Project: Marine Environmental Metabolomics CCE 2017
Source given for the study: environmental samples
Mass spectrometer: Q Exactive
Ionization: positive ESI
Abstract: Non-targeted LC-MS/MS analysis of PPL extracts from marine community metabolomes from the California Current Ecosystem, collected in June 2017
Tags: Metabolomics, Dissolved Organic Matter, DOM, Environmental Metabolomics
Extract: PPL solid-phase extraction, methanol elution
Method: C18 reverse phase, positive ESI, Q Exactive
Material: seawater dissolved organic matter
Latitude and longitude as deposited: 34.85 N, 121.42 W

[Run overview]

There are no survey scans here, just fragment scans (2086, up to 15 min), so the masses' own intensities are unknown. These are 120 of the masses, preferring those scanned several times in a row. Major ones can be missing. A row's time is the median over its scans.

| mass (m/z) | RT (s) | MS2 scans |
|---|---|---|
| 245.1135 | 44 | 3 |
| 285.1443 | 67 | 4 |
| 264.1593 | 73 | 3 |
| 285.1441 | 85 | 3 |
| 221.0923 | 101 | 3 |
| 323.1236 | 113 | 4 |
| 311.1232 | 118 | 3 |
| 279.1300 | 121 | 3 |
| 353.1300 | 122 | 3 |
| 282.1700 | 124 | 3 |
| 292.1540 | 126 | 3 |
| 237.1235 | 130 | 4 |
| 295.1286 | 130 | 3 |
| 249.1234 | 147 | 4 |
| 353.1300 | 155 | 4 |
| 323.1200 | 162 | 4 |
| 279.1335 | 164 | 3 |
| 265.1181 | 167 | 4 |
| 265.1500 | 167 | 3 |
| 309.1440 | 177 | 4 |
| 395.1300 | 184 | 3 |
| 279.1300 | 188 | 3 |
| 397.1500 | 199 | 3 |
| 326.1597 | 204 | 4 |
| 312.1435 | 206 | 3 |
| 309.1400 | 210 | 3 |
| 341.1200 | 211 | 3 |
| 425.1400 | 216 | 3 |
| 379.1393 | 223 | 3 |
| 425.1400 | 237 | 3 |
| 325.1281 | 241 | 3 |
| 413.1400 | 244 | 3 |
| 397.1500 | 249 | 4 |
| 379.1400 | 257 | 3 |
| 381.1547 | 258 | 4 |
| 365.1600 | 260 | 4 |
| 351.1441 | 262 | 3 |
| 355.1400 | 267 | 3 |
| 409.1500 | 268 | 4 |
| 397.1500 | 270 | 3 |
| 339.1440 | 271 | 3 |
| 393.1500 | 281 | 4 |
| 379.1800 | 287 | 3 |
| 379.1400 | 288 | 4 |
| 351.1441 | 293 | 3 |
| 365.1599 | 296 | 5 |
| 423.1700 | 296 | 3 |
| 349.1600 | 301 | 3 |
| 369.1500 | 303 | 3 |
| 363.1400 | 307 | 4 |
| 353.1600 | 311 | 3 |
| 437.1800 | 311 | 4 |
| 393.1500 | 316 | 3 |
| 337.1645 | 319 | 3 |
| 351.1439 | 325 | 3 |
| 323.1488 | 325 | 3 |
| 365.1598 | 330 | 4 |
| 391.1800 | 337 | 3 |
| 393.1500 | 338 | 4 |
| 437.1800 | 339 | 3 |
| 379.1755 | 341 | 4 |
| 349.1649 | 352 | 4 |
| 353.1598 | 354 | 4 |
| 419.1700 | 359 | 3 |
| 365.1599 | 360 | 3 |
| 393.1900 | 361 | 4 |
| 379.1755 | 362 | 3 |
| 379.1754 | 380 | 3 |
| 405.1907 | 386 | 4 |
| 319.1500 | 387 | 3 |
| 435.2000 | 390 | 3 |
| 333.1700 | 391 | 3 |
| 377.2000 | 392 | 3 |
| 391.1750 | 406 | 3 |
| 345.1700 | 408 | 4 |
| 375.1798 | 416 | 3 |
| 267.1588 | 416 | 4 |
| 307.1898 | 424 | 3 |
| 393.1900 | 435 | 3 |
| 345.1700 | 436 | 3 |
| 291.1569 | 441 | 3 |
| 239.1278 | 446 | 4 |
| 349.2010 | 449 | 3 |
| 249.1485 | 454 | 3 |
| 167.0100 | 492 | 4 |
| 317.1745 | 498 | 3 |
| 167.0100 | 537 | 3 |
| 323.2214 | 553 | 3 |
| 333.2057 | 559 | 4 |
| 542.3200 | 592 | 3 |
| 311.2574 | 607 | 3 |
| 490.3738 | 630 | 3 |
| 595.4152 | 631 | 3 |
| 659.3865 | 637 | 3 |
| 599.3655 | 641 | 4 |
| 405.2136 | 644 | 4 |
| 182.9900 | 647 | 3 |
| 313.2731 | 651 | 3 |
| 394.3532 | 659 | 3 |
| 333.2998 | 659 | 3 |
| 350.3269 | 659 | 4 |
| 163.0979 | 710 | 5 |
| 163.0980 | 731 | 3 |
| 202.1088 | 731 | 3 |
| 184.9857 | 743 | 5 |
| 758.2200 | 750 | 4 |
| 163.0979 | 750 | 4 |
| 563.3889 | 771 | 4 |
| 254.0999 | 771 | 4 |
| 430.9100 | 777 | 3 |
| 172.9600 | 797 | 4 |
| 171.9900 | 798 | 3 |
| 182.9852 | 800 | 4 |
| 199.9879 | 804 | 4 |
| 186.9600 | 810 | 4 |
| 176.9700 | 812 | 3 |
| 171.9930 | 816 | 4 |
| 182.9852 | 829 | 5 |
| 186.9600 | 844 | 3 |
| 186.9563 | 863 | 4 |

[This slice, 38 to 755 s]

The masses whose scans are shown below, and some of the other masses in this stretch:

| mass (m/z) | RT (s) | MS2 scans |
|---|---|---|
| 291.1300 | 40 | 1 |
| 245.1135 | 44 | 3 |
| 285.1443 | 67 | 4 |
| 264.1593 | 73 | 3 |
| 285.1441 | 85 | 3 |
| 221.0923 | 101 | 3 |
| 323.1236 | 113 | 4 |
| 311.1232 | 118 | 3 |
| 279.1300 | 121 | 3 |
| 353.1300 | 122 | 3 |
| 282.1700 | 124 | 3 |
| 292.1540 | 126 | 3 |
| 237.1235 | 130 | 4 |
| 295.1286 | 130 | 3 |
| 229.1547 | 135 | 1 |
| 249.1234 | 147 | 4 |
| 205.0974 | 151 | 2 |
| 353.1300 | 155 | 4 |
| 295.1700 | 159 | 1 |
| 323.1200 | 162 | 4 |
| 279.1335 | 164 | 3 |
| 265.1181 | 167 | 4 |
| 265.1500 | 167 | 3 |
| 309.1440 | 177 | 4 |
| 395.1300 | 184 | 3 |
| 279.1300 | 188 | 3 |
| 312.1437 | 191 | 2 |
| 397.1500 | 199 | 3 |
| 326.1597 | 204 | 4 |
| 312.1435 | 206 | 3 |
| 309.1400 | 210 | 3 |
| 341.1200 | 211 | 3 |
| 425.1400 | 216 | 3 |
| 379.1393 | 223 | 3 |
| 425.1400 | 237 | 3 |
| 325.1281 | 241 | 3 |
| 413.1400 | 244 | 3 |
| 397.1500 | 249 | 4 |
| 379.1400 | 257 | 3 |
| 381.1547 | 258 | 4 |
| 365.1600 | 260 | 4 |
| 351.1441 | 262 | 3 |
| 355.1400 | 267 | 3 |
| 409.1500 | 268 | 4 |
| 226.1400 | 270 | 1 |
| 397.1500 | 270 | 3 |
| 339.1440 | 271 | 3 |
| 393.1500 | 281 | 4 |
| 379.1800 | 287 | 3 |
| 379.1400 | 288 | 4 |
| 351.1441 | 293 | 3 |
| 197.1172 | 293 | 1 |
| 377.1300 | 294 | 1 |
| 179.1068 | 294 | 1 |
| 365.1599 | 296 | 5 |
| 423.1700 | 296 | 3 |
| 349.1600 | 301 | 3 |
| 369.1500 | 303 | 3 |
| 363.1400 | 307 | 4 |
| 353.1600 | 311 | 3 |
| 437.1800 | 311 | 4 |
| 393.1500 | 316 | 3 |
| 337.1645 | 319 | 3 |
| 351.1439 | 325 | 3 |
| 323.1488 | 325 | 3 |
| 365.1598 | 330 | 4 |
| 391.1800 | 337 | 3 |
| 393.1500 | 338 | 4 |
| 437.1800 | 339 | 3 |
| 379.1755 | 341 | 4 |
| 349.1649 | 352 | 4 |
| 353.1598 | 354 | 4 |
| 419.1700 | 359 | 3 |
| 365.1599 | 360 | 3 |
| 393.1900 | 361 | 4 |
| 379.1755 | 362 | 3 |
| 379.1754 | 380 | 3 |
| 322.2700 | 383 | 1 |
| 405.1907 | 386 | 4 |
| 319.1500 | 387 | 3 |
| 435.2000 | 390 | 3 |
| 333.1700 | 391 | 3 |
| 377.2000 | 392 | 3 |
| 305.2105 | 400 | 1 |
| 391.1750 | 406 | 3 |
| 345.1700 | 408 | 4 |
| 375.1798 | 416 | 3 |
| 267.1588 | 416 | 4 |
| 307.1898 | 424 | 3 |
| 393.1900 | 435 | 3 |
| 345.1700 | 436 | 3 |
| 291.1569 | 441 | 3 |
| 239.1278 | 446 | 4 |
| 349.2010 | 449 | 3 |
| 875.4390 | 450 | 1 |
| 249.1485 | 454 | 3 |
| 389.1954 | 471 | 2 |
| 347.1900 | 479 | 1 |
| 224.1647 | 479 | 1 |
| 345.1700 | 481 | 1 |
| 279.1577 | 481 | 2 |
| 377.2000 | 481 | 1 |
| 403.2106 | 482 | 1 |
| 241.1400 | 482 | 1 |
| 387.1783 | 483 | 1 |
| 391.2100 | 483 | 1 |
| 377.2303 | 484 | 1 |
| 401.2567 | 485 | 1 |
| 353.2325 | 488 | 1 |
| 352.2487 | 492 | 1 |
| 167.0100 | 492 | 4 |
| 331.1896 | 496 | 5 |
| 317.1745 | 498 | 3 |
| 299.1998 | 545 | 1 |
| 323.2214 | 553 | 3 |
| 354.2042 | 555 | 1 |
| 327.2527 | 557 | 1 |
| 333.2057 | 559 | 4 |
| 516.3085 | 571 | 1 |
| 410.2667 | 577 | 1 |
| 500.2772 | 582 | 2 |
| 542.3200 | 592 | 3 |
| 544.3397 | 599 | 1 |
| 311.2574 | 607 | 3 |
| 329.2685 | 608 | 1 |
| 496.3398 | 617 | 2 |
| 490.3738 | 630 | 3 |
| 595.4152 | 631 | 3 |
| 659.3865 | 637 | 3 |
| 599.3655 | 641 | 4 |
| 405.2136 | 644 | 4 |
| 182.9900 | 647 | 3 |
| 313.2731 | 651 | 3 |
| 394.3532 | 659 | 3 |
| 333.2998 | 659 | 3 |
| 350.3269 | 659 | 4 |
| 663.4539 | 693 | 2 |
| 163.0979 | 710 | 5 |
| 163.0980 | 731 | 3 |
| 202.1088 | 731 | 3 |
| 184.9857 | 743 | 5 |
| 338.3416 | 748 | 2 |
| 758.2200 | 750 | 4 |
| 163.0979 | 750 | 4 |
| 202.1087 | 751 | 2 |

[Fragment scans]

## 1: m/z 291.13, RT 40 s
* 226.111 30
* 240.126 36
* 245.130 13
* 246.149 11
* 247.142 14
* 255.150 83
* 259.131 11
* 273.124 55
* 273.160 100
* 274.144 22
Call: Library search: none. No formula scored well.

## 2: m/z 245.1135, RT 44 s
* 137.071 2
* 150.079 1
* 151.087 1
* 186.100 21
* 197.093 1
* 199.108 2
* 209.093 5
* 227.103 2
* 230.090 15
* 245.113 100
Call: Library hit: palythine; C10H16N2O5; [M+H]+; COC1C(=N)CC(O)(CO)CC1=NCC(=O)O.
Assigned peaks:
- 245.113 precursor
- 230.090 C9H14N2O5+•
- 227.103 C10H15N2O4+ (H2O lost)
- 209.093 C10H13N2O3+ (2 H2O lost)
- 199.108 C9H15N2O3+ (CH2O2 lost)
- 197.093 C9H13N2O3+ (CH4O2 lost)
- 151.087 C8H11N2O+ (C2H6O4 lost)
- 137.071 C7H9N2O+

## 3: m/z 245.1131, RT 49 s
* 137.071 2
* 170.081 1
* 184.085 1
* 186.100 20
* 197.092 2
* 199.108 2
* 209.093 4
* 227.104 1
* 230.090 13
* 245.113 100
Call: palythine, C10H16N2O5, [M+H]+, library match (level 2). SMILES COC1C(=N)CC(O)(CO)CC1=NCC(=O)O Stereochemistry is not determined.
Assigned peaks:
- 245.113 precursor
- 230.090 C9H14N2O5+•
- 227.104 C10H15N2O4+ (H2O lost)
- 209.093 C10H13N2O3+ (2 H2O lost)
- 199.108 C9H15N2O3+ (CH2O2 lost)
- 197.092 C9H13N2O3+ (CH4O2 lost)
- 170.081 C8H12NO3+ (C2H5NO2 lost)
- 137.071 C7H9N2O+

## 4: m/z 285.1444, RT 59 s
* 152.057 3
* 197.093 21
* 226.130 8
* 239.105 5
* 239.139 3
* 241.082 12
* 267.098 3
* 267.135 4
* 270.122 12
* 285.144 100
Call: Level 3: C13H20N2O5 | [M+H]+ | CCC=NC1=C(OC)C(=NCC(=O)O)CC(O)(CO)C1 or isomer The spectrum does not separate it from Palythene (CC=CNC1=C(OC)C(=NCC(=O)O)CC(O)(CO)C1).
Assigned peaks:
- 285.144 precursor
- 270.122 C12H18N2O5+•
- 267.135 C13H19N2O4+ (H2O lost)
- 241.082 C10H13N2O5+ (C3H8 lost)
- 239.139 C12H19N2O3+ (CH2O2 lost)
- 197.093 C9H13N2O3+ (C4H8O2 lost)

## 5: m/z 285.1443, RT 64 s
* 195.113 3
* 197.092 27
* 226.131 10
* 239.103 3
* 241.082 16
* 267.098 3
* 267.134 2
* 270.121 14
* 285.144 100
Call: C13H20N2O5, seen as [M+H]+. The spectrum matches Palythene, CC=CNC1=C(OC)C(=NCC(=O)O)CC(O)(CO)C1 (MSI level 2). Alternative with the same formula: CCC=NC1=C(OC)C(=NCC(=O)O)CC(O)(CO)C1.
Assigned peaks:
- 285.144 precursor
- 270.121 C12H18N2O5+•
- 267.134 C13H19N2O4+ (H2O lost)
- 241.082 C10H13N2O5+ (C3H8 lost)
- 239.103 C11H15N2O4+ (C2H6O lost)
- 226.131 C11H18N2O3+•
- 197.092 C9H13N2O3+ (C4H8O2 lost)
- 195.113 C10H15N2O2+ (C3H6O3 lost)

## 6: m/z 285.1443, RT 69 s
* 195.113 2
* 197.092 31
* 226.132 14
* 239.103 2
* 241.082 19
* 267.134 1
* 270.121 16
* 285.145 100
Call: Level 2: Palythene | C13H20N2O5 | [M+H]+ | CC=CNC1=C(OC)C(=NCC(=O)O)CC(O)(CO)C1 Alternative with the same formula: CCC=NC1=C(OC)C(=NCC(=O)O)CC(O)(CO)C1.
Assigned peaks:
- 285.145 precursor
- 270.121 C12H18N2O5+•
- 267.134 C13H19N2O4+ (H2O lost)
- 241.082 C10H13N2O5+ (C3H8 lost)
- 239.103 C11H15N2O4+ (C2H6O lost)
- 226.132 C11H18N2O3+•
- 197.092 C9H13N2O3+ (C4H8O2 lost)
- 195.113 C10H15N2O2+ (C3H6O3 lost)

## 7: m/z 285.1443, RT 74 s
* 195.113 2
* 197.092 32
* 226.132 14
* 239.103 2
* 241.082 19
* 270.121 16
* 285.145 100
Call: Level 2: Palythene | C13H20N2O5 | [M+H]+ | CC=CNC1=C(OC)C(=NCC(=O)O)CC(O)(CO)C1 The isomer CCC=NC1=C(OC)C(=NCC(=O)O)CC(O)(CO)C1 fits about as well. (Carboxylic acids and derivatives).
Assigned peaks:
- 285.145 precursor
- 270.121 C12H18N2O5+•
- 241.082 C10H13N2O5+ (C3H8 lost)
- 239.103 C11H15N2O4+ (C2H6O lost)
- 226.132 C11H18N2O3+•
- 197.092 C9H13N2O3+ (C4H8O2 lost)
- 195.113 C10H15N2O2+ (C3H6O3 lost)

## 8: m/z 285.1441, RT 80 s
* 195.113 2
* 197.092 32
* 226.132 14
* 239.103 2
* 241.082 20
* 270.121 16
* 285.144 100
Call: Neutral formula C13H20N2O5 ([M+H]+); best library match Palythene, SMILES CC=CNC1=C(OC)C(=NCC(=O)O)CC(O)(CO)C1. The spectrum does not separate it from CCC=NC1=C(OC)C(=NCC(=O)O)CC(O)(CO)C1. Belongs to Organic acids and derivatives / Carboxylic acids and derivatives.
Assigned peaks:
- 285.144 precursor
- 270.121 C12H18N2O5+•
- 241.082 C10H13N2O5+ (C3H8 lost)
- 239.103 C11H15N2O4+ (C2H6O lost)
- 226.132 C11H18N2O3+•
- 197.092 C9H13N2O3+ (C4H8O2 lost)
- 195.113 C10H15N2O2+ (C3H6O3 lost)

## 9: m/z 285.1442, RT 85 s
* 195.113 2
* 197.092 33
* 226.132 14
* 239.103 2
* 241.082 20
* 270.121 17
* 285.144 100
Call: Neutral formula C13H20N2O5 ([M+H]+); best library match Palythene, SMILES COC1=C(NC=CC)CC(O)(CO)CC1=NCC(=O)O. The isomer CCC=NC1=C(OC)C(=NCC(=O)O)CC(O)(CO)C1 fits about as well. Compound class: Carboxylic acids and derivatives.
Assigned peaks:
- 285.144 precursor
- 270.121 C12H18N2O5+•
- 241.082 C10H13N2O5+ (C3H8 lost)
- 239.103 C11H15N2O4+ (C2H6O lost)
- 226.132 C11H18N2O3+•
- 197.092 C9H13N2O3+ (C4H8O2 lost)
- 195.113 C10H15N2O2+ (C3H6O3 lost)

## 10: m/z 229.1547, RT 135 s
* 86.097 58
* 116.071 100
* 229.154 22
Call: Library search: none. No formula scored well. Fragments with one fitting formula: 116.071 C5H10NO2+, 86.097 C5H12N+.

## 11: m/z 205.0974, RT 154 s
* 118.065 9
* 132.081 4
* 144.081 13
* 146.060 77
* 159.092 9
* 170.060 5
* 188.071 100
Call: [M+H]+ of Tryptophan (C11H12N2O2); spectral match. NC(Cc1c[nH]c2ccccc12)C(=O)O Alternative with the same formula: O=C(O)CNCc1c[nH]c2ccccc12. Belongs to Indoles and derivatives.
Assigned peaks:
- 188.071 C11H10NO2+ (NH3 lost)
- 170.060 C11H8NO+ (H2O + NH3 lost)
- 159.092 C10H11N2+ (CH2O2 lost)
- 146.060 C9H8NO+ (C2H5NO lost)
- 144.081 C10H10N+ (CH3NO2 lost)
- 132.081 C9H10N+ (C2H3NO2 lost)
- 118.065 C8H8N+ (C3H5NO2 lost)

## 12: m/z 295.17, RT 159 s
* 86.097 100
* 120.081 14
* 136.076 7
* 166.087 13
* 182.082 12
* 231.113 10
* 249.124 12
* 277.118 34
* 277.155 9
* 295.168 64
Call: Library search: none. No formula scored well. Fragments with one fitting formula: 120.081 C8H10N+, 86.097 C5H12N+.

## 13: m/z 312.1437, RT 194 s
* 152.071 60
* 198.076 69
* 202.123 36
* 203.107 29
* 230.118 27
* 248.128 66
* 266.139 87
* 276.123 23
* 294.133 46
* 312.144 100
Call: C15H21NO6, [M+H]+: 3-Pyrrolidineacetic acid, 2-carboxy-4-[(1Z,3E,5R)-5-carboxy-1-methyl-1,3-hexadien-1-yl]-, (2S,3S,4S)- or an isomer (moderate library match). C(C)(C=CC=C(C)C1CNC(C(=O)O)C1CC(=O)O)C(=O)O. (Organic acids and derivatives > Carboxylic acids and derivatives).
Assigned peaks:
- 312.144 precursor
- 294.133 C15H20NO5+ (H2O lost)
- 276.123 C15H18NO4+ (2 H2O lost)
- 266.139 C14H20NO4+ (CH2O2 lost)
- 248.128 C14H18NO3+ (CH2O2 + H2O lost)
- 230.118 C14H16NO2+
- 203.107 C13H15O2+
- 202.123 C13H16NO+
- 198.076 C9H12NO4+
- 152.071 C8H10NO2+

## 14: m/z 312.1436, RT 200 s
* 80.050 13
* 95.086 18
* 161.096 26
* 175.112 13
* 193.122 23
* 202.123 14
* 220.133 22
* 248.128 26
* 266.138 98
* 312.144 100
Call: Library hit: 3-Pyrrolidineacetic acid, 2-carboxy-4-[(1Z,3E,5R)-5-carboxy-1-methyl-1,3-hexadien-1-yl]-, (2S,3S,4S)-; C15H21NO6; [M+H]+; CC(=CC=CC(C)C(=O)O)C1CNC(C(=O)O)C1CC(=O)O. Compound class: Organic acids and derivatives / Carboxylic acids and derivatives.
Assigned peaks:
- 312.144 precursor
- 266.138 C14H20NO4+ (CH2O2 lost)
- 248.128 C14H18NO3+ (CH2O2 + H2O lost)
- 220.133 C13H18NO2+ (C2H4O4 lost)
- 202.123 C13H16NO+
- 193.122 C12H17O2+
- 175.112 C12H15O+
- 161.096 C11H13O+
- 95.086 C7H11+
- 80.050 C5H6N+

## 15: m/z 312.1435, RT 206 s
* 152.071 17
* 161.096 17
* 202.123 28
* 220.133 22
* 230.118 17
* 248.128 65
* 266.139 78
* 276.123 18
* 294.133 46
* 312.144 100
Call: Level 3: C15H21NO6 | [M+H]+ | 3-Pyrrolidineacetic acid, 2-carboxy-4-[(1Z,3E,5R)-5-carboxy-1-methyl-1,3-hexadien-1-yl]-, (2S,3S,4S)- or isomer | C(C)(C=CC=C(C)C1CNC(C(=O)O)C1CC(=O)O)C(=O)O.
Assigned peaks:
- 312.144 precursor
- 294.133 C15H20NO5+ (H2O lost)
- 276.123 C15H18NO4+ (2 H2O lost)
- 266.139 C14H20NO4+ (CH2O2 lost)
- 248.128 C14H18NO3+ (CH2O2 + H2O lost)
- 230.118 C14H16NO2+
- 220.133 C13H18NO2+ (C2H4O4 lost)
- 202.123 C13H16NO+
- 161.096 C11H13O+
- 152.071 C8H10NO2+

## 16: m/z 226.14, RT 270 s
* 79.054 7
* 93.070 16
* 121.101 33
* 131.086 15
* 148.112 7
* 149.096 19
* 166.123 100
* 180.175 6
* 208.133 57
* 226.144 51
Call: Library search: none. No formula scored well.

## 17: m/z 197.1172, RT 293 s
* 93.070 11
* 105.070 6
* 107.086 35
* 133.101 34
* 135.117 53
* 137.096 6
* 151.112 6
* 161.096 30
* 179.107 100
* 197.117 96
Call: [M+H]+, C11H16O3, CC1(C)CC(O)CC2(C)OC(=O)C=C12, Loliolide [level 2].
Assigned peaks:
- 197.117 precursor
- 179.107 C11H15O2+ (H2O lost)
- 161.096 C11H13O+ (2 H2O lost)
- 151.112 C10H15O+ (CH2O2 lost)
- 137.096 C9H13O+ (C2H4O2 lost)
- 135.117 C10H15+ (CH2O3 lost)
- 107.086 C8H11+ (C3H6O3 lost)
- 105.070 C8H9+ (C3H8O3 lost)
- 93.070 C7H9+

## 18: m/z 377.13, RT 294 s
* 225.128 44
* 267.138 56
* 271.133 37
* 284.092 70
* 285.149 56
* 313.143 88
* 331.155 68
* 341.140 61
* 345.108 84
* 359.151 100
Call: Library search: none. No formula scored well.

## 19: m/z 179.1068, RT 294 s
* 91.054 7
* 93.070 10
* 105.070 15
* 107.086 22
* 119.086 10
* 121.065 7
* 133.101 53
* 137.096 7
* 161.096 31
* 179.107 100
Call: Appears at about the same time as scan 17, and the two masses fit one molecule, C11H16O3, as [M+H]+ there and [M+H-H2O]+ here. Going by this scan only: Level 3: C11H14O2 | [M+H]+ | Cc1cc(O)c(OC)cc1CC=C or isomer.
Assigned peaks:
- 179.107 precursor
- 161.096 C11H13O+ (H2O lost)
- 137.096 C9H13O+ (C2H2O lost)
- 121.065 C8H9O+ (C3H6O lost)
- 119.086 C9H11+ (C2H4O2 lost)
- 107.086 C8H11+ (C3H4O2 lost)
- 105.070 C8H9+ (C3H6O2 lost)
- 93.070 C7H9+ (C4H6O2 lost)
- 91.054 C7H7+ (C4H8O2 lost)

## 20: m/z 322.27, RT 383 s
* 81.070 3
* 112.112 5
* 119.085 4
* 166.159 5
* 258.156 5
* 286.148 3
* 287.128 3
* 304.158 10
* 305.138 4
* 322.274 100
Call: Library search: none. No formula scored well. Fragments with one fitting formula: 119.085 C9H11+, 112.112 C7H14N+, 81.070 C6H9+.

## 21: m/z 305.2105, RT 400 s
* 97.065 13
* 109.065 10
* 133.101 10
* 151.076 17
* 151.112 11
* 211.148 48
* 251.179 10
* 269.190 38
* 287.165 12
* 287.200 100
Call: Tentative: 14 alpha-hydroxytestosterone (C19H28O3, [M+H]+), CC12CCC(=O)C=C1CCC1C2CCC2(C)C(O)CCC12O, or a close isomer.
Assigned peaks:
- 287.200 C19H27O2+ (H2O lost)
- 269.190 C19H25O+ (2 H2O lost)
- 251.179 C19H23+ (3 H2O lost)
- 211.148 C16H19+
- 109.065 C7H9O+
- 97.065 C6H9O+

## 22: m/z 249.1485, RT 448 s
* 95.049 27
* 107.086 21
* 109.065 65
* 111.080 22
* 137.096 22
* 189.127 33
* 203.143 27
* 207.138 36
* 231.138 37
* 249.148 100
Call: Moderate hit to Rupestonic acid, C=C(C(=O)O)C1CCC(C)C2CC(=O)C(C)=C2C1; C15H20O3 as [M+H]+. The formula is firmer than the structure.
Assigned peaks:
- 249.148 precursor
- 231.138 C15H19O2+ (H2O lost)
- 203.143 C14H19O+ (CH2O2 lost)
- 189.127 C13H17O+ (C2H4O2 lost)
- 111.080 C7H11O+
- 109.065 C7H9O+
- 107.086 C8H11+
- 95.049 C6H7O+

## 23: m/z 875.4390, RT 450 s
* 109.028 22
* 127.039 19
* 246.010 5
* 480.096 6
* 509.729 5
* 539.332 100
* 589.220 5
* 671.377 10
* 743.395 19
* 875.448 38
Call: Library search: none. No formula scored well. Fragments with one fitting formula: 127.039 C6H7O3+, 109.028 C6H5O2+.

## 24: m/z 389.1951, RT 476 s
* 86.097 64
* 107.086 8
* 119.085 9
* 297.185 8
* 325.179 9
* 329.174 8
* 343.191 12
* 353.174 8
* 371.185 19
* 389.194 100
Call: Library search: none. No formula scored well. Fragments with one fitting formula: 119.085 C9H11+, 107.086 C8H11+, 86.097 C5H12N+.

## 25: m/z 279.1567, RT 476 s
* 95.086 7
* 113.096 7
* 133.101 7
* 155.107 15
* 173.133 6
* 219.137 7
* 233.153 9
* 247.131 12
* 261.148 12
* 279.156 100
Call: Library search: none. No formula scored well. Fragments with one fitting formula: 155.107 C9H15O2+, 113.096 C7H13O+, 95.086 C7H11+.

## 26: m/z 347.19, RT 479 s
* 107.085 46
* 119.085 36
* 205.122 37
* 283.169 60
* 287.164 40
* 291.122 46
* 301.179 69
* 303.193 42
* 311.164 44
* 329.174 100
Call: Reads as calcium adduct ion (CaC16H34NO2Cl+).

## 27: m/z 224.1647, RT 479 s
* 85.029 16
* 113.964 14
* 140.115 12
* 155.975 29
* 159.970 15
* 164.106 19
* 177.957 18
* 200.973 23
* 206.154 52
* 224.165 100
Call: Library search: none. No formula scored well. Fragments with one fitting formula: 85.029 C4H5O2+.

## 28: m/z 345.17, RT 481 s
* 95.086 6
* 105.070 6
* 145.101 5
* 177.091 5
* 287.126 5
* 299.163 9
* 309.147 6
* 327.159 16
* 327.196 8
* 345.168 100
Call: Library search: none. No formula scored well. Fragments with one fitting formula: 105.070 C8H9+, 95.086 C7H11+.

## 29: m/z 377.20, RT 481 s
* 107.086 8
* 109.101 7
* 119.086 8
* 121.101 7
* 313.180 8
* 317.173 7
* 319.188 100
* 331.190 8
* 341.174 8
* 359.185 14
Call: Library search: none. No formula scored well. Fragments with one fitting formula: 121.101 C9H13+, 119.086 C9H11+, 109.101 C8H13+, 107.086 C8H11+.

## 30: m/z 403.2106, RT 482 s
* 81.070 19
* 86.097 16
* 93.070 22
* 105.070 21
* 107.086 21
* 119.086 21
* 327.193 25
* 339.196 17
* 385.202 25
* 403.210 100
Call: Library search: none. No formula scored well. Fragments with one fitting formula: 119.086 C9H11+, 107.086 C8H11+, 105.070 C8H9+, 93.070 C7H9+, 86.097 C5H12N+, 81.070 C6H9+.

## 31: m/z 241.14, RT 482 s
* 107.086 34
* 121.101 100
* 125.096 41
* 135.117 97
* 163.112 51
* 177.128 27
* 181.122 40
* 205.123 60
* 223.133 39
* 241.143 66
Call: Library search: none. No formula scored well.

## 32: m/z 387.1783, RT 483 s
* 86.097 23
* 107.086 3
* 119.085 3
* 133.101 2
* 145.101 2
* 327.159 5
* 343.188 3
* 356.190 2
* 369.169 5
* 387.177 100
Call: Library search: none. No formula scored well. Fragments with one fitting formula: 119.085 C9H11+, 107.086 C8H11+, 86.097 C5H12N+.

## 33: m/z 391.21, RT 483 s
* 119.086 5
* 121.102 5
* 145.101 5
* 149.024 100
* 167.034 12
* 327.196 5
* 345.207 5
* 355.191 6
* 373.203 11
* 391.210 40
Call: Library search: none. No formula scored well. Fragments with one fitting formula: 121.102 C9H13+, 119.086 C9H11+.

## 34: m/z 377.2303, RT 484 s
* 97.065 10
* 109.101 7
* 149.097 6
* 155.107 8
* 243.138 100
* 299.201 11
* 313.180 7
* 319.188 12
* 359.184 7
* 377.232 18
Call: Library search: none. No formula scored well. Fragments with one fitting formula: 155.107 C9H15O2+, 149.097 C10H13O+, 109.101 C8H13+, 97.065 C6H9O+.

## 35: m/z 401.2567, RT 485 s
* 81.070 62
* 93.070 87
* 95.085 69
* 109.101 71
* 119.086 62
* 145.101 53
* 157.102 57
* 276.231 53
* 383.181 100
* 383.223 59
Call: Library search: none. No formula scored well. Fragments with one fitting formula: 119.086 C9H11+, 109.101 C8H13+, 95.085 C7H11+, 93.070 C7H9+, 81.070 C6H9+.

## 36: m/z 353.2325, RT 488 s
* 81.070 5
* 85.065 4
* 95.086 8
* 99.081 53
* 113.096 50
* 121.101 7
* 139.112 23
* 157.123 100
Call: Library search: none. No formula scored well. Fragments with one fitting formula: 157.123 C9H17O2+, 139.112 C9H15O+, 121.101 C9H13+, 113.096 C7H13O+, 99.081 C6H11O+, 95.086 C7H11+.

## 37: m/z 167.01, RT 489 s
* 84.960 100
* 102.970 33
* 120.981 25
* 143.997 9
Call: Reads as calcium adduct ion (CaC3H8N2O2Na+).

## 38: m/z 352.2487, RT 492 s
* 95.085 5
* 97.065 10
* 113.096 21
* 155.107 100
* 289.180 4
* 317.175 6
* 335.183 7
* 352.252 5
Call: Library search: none. No formula scored well. Fragments with one fitting formula: 155.107 C9H15O2+, 113.096 C7H13O+, 97.065 C6H9O+, 95.085 C7H11+.

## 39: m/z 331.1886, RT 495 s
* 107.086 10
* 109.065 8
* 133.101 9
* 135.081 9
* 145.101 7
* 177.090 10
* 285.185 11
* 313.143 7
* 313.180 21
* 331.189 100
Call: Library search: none. No formula scored well. Fragments with one fitting formula: 135.081 C9H11O+, 109.065 C7H9O+, 107.086 C8H11+.

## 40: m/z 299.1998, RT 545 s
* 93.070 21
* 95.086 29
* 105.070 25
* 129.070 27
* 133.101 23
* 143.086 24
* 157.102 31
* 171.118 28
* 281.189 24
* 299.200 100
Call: Tentative: Norethindrone (C20H26O2, [M+H]+), C#CC1(O)CCC2C3CCC4=CC(=O)CCC4C3CCC21C, or a close isomer. The spectrum does not separate it from C#CC1(O)CCC2C3CC=C4CC(=O)CCC4C3CCC21C.
Assigned peaks:
- 299.200 precursor
- 281.189 C20H25O+ (H2O lost)
- 171.118 C13H15+
- 143.086 C11H11+
- 129.070 C10H9+
- 105.070 C8H9+
- 95.086 C7H11+
- 93.070 C7H9+

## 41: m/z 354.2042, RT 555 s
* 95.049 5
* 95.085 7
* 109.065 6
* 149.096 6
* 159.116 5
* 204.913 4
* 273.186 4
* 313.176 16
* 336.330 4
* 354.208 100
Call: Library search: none. No formula scored well. Fragments with one fitting formula: 159.116 C12H15+, 149.096 C10H13O+, 109.065 C7H9O+, 95.085 C7H11+, 95.049 C6H7O+.

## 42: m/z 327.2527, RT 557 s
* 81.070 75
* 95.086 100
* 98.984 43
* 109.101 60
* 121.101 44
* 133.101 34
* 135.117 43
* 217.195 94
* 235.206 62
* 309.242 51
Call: [M+H]+ of C19H34O4. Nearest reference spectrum Neodihydroprotolichesterinic acid, CC1C(=O)OC(CCCCCCCCCC(C)(C)C)C1C(=O)O; the fit is partial, so an isomer is as likely. Ambiguous: Nephromopsic acid (CCCCCCCCCCCCCC1OC(=O)C(C)C1C(=O)O) fits too.
Assigned peaks:
- 309.242 C19H33O3+ (H2O lost)
- 217.195 C16H25+
- 135.117 C10H15+
- 121.101 C9H13+
- 109.101 C8H13+
- 95.086 C7H11+
- 81.070 C6H9+

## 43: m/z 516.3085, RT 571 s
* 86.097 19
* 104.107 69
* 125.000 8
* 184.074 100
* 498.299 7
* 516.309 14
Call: Lipid: LPC 18:4 (C26H46NO7P, [M+H]+).
Assigned peaks:
- 516.309 precursor
- 498.299 C26H45NO6P+ (H2O lost)
- 184.074 C5H15NO4P+
- 125.000 C2H6O4P+
- 104.107 C5H14NO+
- 86.097 C5H12N+

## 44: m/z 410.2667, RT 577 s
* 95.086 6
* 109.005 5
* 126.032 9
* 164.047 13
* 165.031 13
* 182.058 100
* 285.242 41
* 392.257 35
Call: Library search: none. No formula scored well. Fragments with one fitting formula: 95.086 C7H11+.

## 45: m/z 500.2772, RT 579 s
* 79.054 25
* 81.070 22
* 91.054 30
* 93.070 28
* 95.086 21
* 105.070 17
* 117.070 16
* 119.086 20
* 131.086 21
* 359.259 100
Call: Lipid: LPE 20:5 (C25H42NO7P, [M+H]+).
Assigned peaks:
- 359.259 C23H35O3+
- 131.086 C10H11+
- 119.086 C9H11+
- 117.070 C9H9+
- 105.070 C8H9+
- 95.086 C7H11+
- 93.070 C7H9+
- 91.054 C7H7+
- 81.070 C6H9+
- 79.054 C6H7+

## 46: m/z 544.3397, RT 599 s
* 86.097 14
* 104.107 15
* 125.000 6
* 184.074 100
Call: LPC 20:4, C28H50NO7P, [M+H]+; lysophosphatidylcholine by its class-specific fragments.
Assigned peaks:
- 184.074 C5H15NO4P+
- 125.000 C2H6O4P+
- 104.107 C5H14NO+
- 86.097 C5H12N+

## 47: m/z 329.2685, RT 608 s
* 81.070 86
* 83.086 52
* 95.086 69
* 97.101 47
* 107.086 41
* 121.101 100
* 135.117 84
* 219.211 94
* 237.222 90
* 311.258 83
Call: MG 16:1, C19H36O4, [M+H]+ (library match). The chain is known only by its carbons and double bonds.
Assigned peaks:
- 311.258 C19H35O3+ (H2O lost)
- 237.222 C16H29O+ (C3H8O3 lost)
- 219.211 C16H27+
- 135.117 C10H15+
- 121.101 C9H13+
- 107.086 C8H11+
- 97.101 C7H13+
- 95.086 C7H11+
- 83.086 C6H11+
- 81.070 C6H9+

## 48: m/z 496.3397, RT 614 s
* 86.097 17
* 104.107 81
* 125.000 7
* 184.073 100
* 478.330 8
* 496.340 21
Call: Lipid: LPC 16:0 (C24H50NO7P, [M+H]+).
Assigned peaks:
- 496.340 precursor
- 478.330 C24H49NO6P+ (H2O lost)
- 184.073 C5H15NO4P+
- 125.000 C2H6O4P+
- 104.107 C5H14NO+
- 86.097 C5H12N+

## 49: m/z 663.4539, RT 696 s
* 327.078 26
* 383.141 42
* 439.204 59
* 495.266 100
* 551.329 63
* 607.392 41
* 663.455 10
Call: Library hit: Tris(2,4-di-tert-butylphenyl)phosphate; C42H63O4P; [M+H]+; CC(C)(C)c1ccc(OP(=O)(Oc2ccc(C(C)(C)C)cc2C(C)(C)C)Oc2ccc(C(C)(C)C)cc2C(C)(C)C)c(C(C)(C)C)c1. (Organic acids and derivatives > Organic phosphoric acids and derivatives).
Assigned peaks:
- 663.455 precursor
- 607.392 C38H56O4P+ (C4H8 lost)
- 551.329 C34H48O4P+
- 495.266 C30H40O4P+
- 439.204 C26H32O4P+
- 383.141 C22H24O4P+

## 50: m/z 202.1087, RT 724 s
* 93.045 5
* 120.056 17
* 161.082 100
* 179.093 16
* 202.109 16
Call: [M+H-H2O]+ of Zeatin (C10H13N5O); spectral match. n1c[nH]c2ncnc(NCC=C(C)CO)c12. Compound class: Imidazopyrimidines.
Assigned peaks:
- 202.109 precursor
- 161.082 C8H9N4+ (C2H3N lost)
- 120.056 C6H6N3+ (C4H6N2 lost)

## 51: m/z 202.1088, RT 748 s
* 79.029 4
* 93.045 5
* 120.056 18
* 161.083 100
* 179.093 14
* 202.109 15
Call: Neutral formula C10H13N5O ([M+H-H2O]+); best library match Zeatin, SMILES CC(=CCNc1ncnc2[nH]cnc12)CO. (Imidazopyrimidines).
Assigned peaks:
- 202.109 precursor
- 161.083 C8H9N4+ (C2H3N lost)
- 120.056 C6H6N3+ (C4H6N2 lost)
- 79.029 C4H3N2+

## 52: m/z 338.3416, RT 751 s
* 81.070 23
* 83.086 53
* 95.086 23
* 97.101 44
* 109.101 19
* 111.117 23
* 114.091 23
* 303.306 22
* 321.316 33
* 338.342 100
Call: [M+H]+ of C22H43NO; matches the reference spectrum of NCCCCCCCCCCCCCCCC(=O)C1CCCCC1. Branching and double-bond position are not determined by this spectrum.
Assigned peaks:
- 338.342 precursor
- 321.316 C22H41O+ (NH3 lost)
- 303.306 C22H39+ (H2O + NH3 lost)
- 114.091 C6H12NO+
- 111.117 C8H15+
- 109.101 C8H13+
- 97.101 C7H13+
- 95.086 C7H11+
- 83.086 C6H11+
- 81.070 C6H9+

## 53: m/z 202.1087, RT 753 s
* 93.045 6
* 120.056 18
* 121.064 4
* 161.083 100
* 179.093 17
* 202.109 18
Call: [M+H-H2O]+ of Zeatin (C10H13N5O); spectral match. CC(=CCNc1ncnc2[nH]cnc12)CO.
Assigned peaks:
- 202.109 precursor
- 161.083 C8H9N4+ (C2H3N lost)
- 120.056 C6H6N3+ (C4H6N2 lost)
- 93.045 C5H5N2+

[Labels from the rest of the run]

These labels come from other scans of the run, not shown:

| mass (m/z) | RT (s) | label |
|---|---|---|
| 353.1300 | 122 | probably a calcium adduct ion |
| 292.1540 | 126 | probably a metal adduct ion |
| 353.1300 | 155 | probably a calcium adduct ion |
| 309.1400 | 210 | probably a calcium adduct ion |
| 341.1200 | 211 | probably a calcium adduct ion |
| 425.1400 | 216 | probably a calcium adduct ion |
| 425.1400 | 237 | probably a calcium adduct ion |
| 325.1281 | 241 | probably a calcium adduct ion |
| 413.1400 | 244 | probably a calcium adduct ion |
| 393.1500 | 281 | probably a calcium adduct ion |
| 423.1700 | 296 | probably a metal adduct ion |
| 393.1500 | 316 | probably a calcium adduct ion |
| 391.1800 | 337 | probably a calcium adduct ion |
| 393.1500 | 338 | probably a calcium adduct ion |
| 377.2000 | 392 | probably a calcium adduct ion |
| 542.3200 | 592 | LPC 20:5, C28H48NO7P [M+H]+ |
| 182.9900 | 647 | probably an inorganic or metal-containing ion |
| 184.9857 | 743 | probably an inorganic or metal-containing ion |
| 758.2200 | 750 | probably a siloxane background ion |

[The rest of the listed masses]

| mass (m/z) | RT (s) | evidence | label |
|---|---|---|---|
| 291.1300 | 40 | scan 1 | unlabelled |
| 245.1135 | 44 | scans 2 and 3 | putatively palythine, C10H16N2O5 [M+H]+ |
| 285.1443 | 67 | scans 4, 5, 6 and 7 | putatively Palythene or an isomer, C13H20N2O5 [M+H]+ |
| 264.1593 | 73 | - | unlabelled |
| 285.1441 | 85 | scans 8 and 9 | putatively Palythene or an isomer, C13H20N2O5 [M+H]+ |
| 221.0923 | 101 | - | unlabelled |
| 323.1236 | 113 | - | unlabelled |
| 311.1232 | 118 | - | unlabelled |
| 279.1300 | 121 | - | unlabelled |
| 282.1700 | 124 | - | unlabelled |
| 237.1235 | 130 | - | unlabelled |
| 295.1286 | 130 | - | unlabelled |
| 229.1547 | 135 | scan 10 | unlabelled |
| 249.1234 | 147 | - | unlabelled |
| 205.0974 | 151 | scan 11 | putatively Tryptophan or an isomer, C11H12N2O2 [M+H]+ |
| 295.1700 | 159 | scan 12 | unlabelled |
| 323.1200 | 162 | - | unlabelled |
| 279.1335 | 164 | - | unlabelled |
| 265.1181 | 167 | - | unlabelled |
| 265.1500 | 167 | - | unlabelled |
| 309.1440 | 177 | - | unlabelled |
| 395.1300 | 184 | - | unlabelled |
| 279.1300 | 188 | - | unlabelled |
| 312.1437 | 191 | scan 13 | tentatively 3-Pyrrolidineacetic acid, 2-carboxy-4-[(1Z,3E,5R)-5-carboxy-1-methyl-1,3-hexadien-1-yl]-, (2S,3S,4S)- or an isomer, C15H21NO6 [M+H]+ |
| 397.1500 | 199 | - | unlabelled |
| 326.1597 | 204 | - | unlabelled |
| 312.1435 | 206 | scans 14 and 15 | putatively 3-Pyrrolidineacetic acid, 2-carboxy-4-[(1Z,3E,5R)-5-carboxy-1-methyl-1,3-hexadien-1-yl]-, (2S,3S,4S)-, C15H21NO6 [M+H]+ |
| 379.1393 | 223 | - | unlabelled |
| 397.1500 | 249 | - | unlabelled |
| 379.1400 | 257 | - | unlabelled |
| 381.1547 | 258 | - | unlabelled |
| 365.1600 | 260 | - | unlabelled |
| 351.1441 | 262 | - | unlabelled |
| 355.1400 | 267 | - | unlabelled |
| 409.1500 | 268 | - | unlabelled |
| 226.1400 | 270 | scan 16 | unlabelled |
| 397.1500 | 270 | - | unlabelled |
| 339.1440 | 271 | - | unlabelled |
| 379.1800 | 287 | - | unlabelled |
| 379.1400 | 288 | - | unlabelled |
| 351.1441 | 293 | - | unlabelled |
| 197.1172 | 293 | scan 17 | putatively Loliolide, C11H16O3 [M+H]+ |
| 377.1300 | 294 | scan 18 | unlabelled |
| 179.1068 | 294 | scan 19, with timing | tentatively C=CCc1cc(OC)c(O)cc1C or an isomer, C11H14O2 [M+H]+, though it may just be [M+H-H2O]+ of the molecule that gives 197.1172 (putatively Loliolide) |
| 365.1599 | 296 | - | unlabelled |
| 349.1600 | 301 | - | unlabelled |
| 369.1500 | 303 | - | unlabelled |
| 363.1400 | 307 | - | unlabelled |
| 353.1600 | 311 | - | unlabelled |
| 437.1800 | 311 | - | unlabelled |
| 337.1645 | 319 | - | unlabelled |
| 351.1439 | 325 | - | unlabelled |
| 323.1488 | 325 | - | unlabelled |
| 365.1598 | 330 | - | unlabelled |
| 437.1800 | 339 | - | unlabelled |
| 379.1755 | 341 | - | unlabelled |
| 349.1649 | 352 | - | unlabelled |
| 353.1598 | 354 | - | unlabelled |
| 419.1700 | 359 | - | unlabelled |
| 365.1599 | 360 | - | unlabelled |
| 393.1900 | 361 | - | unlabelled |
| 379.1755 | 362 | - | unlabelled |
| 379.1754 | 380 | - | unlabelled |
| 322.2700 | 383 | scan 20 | unlabelled |
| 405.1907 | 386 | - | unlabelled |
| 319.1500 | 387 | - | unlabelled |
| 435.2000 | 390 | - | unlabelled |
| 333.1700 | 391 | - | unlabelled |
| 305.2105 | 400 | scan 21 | tentatively 14 alpha-hydroxytestosterone or an isomer, C19H28O3 [M+H]+ |
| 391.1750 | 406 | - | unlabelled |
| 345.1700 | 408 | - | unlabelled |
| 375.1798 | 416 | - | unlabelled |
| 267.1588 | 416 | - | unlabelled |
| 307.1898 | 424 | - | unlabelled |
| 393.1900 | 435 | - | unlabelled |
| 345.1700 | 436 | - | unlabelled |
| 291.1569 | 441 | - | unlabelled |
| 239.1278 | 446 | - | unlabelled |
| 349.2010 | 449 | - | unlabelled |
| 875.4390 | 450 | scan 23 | unlabelled |
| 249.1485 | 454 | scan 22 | tentatively Rupestonic acid or an isomer, C15H20O3 [M+H]+ |
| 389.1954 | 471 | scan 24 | unlabelled |
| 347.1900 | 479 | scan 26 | probably a calcium adduct ion |
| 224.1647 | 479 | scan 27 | unlabelled |
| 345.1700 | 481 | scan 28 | unlabelled |
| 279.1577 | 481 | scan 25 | unlabelled |
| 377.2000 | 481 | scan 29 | unlabelled |
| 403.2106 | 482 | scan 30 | unlabelled |
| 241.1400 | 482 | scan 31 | unlabelled |
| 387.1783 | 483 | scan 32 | unlabelled |
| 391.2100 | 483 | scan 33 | unlabelled |
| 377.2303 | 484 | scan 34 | unlabelled |
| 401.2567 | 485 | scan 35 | unlabelled |
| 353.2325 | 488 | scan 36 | unlabelled |
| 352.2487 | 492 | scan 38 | unlabelled |
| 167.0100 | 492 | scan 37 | probably a calcium adduct ion |
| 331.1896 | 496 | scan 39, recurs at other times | unlabelled (perhaps background, or a peak's tail) |
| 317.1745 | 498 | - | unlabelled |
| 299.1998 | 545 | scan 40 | tentatively Norethindrone or an isomer, C20H26O2 [M+H]+ |
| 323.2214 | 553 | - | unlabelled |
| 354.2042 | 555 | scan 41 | unlabelled |
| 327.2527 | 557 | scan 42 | tentatively Neodihydroprotolichesterinic acid or an isomer, C19H34O4 [M+H]+ |
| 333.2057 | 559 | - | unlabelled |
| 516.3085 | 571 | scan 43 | LPC 18:4, C26H46NO7P [M+H]+ |
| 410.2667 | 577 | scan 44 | unlabelled |
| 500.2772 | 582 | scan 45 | LPE 20:5, C25H42NO7P [M+H]+ |
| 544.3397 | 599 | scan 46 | LPC 20:4, C28H50NO7P [M+H]+ |
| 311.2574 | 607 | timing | probably [M+H-H2O]+ of the molecule that gives 329.2685 (putatively MG 16:1) |
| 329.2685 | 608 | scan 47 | putatively MG 16:1, C19H36O4 [M+H]+ |
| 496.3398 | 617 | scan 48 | LPC 16:0, C24H50NO7P [M+H]+ |
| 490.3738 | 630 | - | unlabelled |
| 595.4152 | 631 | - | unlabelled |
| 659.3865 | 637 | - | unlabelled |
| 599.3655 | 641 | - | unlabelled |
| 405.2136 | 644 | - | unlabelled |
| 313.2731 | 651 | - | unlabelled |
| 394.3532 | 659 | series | probably a PEG-type polymer or detergent, in a series 44.026 Da apart in neutral mass |
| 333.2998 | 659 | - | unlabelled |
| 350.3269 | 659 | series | probably a PEG-type polymer or detergent, in a series 44.026 Da apart in neutral mass |
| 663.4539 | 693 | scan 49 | putatively Tris(2,4-di-tert-butylphenyl)phosphate, C42H63O4P [M+H]+, usually a lab contaminant |
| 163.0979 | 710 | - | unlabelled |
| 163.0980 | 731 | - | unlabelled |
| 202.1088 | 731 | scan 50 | putatively Zeatin, C10H13N5O [M+H-H2O]+ |
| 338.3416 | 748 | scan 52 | putatively NCCCCCCCCCCCCCCCC(=O)C1CCCCC1 or an isomer, C22H43NO [M+H]+ |
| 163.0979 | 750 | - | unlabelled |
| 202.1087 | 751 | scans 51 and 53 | putatively Zeatin, C10H13N5O [M+H-H2O]+ |

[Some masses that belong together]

- At 608 s, 2 masses probably come from one molecule, putatively MG 16:1 (C19H36O4): 329.2685 [M+H]+ and 311.2574 [M+H-H2O]+.